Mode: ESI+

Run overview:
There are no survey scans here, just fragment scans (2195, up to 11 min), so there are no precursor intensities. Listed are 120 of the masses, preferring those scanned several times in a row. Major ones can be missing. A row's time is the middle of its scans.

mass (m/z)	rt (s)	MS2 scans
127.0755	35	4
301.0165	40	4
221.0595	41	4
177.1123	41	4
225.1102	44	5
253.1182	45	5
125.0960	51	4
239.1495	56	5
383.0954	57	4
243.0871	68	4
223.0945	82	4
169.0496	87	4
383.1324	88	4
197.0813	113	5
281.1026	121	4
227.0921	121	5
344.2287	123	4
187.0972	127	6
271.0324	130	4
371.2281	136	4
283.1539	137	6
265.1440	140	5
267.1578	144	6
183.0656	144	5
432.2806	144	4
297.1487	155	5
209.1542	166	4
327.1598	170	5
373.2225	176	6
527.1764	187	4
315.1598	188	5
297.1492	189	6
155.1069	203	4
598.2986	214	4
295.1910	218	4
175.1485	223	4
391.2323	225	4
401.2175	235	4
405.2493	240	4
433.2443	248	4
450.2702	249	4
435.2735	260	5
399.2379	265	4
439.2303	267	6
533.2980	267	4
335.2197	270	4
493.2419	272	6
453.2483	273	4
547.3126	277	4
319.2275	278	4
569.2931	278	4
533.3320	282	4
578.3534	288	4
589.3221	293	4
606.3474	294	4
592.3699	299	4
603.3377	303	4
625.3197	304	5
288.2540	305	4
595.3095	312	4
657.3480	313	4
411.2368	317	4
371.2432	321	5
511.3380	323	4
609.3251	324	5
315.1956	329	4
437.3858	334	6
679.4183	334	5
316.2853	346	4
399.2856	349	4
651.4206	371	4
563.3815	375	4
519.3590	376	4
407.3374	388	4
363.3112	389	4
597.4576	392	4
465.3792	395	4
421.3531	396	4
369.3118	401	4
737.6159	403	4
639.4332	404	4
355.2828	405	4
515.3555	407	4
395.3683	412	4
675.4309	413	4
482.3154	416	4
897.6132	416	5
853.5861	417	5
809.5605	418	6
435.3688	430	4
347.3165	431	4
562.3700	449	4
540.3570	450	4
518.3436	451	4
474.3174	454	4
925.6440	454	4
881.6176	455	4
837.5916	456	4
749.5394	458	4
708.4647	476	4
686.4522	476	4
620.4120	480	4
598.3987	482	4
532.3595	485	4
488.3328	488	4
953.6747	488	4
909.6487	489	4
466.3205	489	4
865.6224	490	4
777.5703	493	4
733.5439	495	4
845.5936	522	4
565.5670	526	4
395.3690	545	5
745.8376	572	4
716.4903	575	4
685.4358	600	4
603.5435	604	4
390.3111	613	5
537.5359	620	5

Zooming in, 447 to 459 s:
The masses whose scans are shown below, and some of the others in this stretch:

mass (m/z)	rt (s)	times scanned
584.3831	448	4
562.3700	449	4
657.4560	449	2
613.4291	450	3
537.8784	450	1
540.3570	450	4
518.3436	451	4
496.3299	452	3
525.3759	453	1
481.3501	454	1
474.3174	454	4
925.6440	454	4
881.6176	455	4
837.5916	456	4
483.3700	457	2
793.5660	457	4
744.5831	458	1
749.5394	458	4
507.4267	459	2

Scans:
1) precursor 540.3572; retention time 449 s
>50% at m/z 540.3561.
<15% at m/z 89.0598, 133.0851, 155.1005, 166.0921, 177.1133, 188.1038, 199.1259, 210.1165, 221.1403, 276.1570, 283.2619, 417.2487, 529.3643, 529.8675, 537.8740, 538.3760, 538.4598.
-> Small ions: 89.0598 C4H9O2+.

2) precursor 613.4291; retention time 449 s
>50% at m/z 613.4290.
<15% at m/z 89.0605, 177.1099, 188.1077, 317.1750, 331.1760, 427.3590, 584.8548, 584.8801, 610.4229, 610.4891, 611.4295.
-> Ion formula C32H62NaO9+; adduct and structure open. A better scan would help confirm this.

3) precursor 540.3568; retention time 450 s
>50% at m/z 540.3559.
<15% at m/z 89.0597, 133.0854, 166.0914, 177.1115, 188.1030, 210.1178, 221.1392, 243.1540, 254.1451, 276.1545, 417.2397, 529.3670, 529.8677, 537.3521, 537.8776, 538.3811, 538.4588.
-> Small ions: 89.0597 C4H9O2+.

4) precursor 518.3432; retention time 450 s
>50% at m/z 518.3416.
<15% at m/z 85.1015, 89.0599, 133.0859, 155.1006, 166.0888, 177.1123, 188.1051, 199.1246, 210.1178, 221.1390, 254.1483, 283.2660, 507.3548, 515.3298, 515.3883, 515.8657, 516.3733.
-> Small ions: 133.0859 C6H13O3+, 89.0599 C4H9O2+, 85.1015 C6H13+.

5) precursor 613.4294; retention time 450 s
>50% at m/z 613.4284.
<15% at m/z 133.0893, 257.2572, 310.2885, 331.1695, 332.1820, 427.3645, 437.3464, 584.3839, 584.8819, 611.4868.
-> Ion formula C32H62NaO9+; adduct and structure open. A better scan would help confirm this.

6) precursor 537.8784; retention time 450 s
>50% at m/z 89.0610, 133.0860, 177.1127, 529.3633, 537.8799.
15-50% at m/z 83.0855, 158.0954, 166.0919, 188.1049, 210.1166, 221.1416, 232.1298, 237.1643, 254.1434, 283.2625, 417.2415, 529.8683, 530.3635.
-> Small ions: 133.0860 C6H13O3+, 83.0855 C6H11+.

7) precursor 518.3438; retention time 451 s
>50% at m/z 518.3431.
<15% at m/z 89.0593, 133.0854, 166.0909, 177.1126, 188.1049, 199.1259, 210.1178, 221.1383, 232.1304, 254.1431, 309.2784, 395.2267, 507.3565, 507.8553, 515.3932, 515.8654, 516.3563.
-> Small ions: 89.0593 C4H9O2+.

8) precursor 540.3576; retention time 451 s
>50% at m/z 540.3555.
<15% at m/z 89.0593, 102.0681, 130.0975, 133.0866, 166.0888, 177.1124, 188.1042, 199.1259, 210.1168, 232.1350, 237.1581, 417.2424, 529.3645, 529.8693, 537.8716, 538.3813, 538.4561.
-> Small ions: 133.0866 C6H13O3+, 130.0975 C5H12N3O+, 89.0593 C4H9O2+.

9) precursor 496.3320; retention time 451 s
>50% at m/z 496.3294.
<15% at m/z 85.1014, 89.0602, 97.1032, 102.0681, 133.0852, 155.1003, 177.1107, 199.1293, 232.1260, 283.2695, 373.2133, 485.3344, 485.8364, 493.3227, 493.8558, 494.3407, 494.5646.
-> Small ions: 89.0602 C4H9O2+, 85.1014 C6H13+.

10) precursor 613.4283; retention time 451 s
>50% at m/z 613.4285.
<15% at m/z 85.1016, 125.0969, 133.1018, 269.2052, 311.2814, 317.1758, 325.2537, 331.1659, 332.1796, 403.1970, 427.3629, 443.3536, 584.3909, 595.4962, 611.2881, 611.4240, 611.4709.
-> Ion formula probably C32H62NaO9+. A better scan would help confirm this.

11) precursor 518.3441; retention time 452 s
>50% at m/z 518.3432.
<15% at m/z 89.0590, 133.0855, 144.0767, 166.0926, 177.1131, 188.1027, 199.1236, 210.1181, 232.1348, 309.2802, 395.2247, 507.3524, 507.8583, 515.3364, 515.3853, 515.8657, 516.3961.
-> Small ions: 144.0767 C5H10N3O2+.

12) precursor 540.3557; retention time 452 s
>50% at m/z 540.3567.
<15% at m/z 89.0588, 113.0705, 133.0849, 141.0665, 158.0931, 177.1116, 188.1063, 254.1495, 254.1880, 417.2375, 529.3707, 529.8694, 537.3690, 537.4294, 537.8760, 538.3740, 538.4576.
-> Small ions: 141.0665 C6H9N2O2+, 113.0705 C5H9N2O+.

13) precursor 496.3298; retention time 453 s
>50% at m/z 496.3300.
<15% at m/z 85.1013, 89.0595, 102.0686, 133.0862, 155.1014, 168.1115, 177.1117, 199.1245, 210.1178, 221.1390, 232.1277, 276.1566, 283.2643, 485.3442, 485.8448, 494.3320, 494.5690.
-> Small ions: 133.0862 C6H13O3+, 89.0595 C4H9O2+, 85.1013 C6H13+.

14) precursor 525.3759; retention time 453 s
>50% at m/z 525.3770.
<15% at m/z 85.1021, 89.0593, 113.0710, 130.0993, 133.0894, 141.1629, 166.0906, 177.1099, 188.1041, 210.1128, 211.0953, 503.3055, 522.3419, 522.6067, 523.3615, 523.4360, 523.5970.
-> Ion formula C28H54NaO7+; adduct and structure open. A better scan would help confirm this.

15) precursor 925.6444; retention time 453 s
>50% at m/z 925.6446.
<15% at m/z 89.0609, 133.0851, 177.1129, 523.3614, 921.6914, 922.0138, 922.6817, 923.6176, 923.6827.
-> Ion formula probably C46H94NaO16+. This ion alone may not settle the call.

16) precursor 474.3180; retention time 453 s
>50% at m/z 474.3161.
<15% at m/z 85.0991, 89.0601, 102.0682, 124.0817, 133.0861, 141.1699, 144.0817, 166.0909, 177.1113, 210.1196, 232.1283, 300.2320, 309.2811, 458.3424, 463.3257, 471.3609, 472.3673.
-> Small ions: 133.0861 C6H13O3+, 89.0601 C4H9O2+.

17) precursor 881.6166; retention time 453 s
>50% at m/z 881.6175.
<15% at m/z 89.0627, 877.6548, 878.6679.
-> Ion formula probably C44H90NaO15+. This ion alone may not settle the call.

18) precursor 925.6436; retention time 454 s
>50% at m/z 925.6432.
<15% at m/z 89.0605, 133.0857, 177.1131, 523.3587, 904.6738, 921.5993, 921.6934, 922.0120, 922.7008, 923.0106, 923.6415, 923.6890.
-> Ion formula probably C46H94NaO16+. This ion alone may not settle the call.

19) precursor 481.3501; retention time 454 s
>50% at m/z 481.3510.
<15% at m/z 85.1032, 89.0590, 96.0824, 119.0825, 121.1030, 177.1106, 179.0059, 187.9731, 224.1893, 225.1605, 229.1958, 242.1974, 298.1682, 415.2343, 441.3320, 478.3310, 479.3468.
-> Ion formula C26H50NaO6+; adduct and structure open. This ion alone may not settle the call.

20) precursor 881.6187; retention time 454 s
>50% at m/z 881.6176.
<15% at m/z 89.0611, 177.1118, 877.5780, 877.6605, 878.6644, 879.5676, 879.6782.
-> Ion formula C44H90NaO15+; adduct and structure open. This ion alone may not settle the call.

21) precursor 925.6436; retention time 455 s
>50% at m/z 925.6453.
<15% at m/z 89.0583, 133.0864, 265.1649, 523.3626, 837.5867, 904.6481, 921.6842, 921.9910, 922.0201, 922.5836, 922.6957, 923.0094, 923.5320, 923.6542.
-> Ion formula probably C46H94NaO16+. This ion alone may not settle the call.

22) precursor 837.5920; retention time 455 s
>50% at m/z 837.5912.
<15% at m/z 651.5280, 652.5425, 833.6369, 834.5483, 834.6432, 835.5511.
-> Ion formula probably C42H86NaO14+. This ion alone may not settle the call.

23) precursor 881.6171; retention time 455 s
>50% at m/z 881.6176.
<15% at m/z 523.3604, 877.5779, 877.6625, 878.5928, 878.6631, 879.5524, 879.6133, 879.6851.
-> Ion formula probably C44H90NaO15+. This ion alone may not settle the call.

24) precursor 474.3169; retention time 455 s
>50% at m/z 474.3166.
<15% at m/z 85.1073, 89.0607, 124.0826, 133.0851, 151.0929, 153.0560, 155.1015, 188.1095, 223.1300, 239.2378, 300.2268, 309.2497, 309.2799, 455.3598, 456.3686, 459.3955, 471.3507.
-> No confident match or formula.

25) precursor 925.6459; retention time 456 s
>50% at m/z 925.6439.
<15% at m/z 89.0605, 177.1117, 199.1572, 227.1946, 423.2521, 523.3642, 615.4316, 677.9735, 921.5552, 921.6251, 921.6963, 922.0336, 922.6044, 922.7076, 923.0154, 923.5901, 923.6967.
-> Ion formula probably C46H94NaO16+. This ion alone may not settle the call.

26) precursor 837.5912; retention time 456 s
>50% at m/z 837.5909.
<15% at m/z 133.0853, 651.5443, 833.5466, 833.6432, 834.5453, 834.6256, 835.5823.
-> Ion formula probably C42H86NaO14+. This ion alone may not settle the call.

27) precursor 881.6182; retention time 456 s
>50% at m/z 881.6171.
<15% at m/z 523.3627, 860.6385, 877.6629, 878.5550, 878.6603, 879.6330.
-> Ion formula probably C44H90NaO15+. This ion alone may not settle the call.

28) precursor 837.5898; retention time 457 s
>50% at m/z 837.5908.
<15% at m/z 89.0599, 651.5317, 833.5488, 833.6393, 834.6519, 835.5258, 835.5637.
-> Ion formula probably C42H86NaO14+. This ion alone may not settle the call.

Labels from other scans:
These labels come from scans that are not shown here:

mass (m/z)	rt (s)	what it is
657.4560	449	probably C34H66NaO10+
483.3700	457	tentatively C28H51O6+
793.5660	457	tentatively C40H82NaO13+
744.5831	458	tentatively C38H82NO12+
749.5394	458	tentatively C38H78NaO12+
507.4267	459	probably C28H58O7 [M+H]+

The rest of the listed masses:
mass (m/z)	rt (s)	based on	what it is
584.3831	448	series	probably a PEG-type polymer or detergent, in a series with steps of C2H4O
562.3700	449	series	probably a PEG-type polymer or detergent, in a series with steps of C2H4O
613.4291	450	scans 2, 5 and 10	probably C32H62NaO9+
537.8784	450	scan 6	unknown
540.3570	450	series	probably a PEG-type polymer or detergent, in a series with steps of C2H4O
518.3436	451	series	probably a PEG-type polymer or detergent, in a series with steps of C2H4O
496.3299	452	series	probably a PEG-type polymer or detergent, in a series with steps of C2H4O
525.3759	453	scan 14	probably C28H54NaO7+
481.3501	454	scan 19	probably C26H50NaO6+
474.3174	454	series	probably a PEG-type polymer or detergent, in a series with steps of C2H4O
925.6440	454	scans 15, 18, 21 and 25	tentatively C46H94NaO16+
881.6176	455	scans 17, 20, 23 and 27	tentatively C44H90NaO15+
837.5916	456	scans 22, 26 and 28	tentatively C42H86NaO14+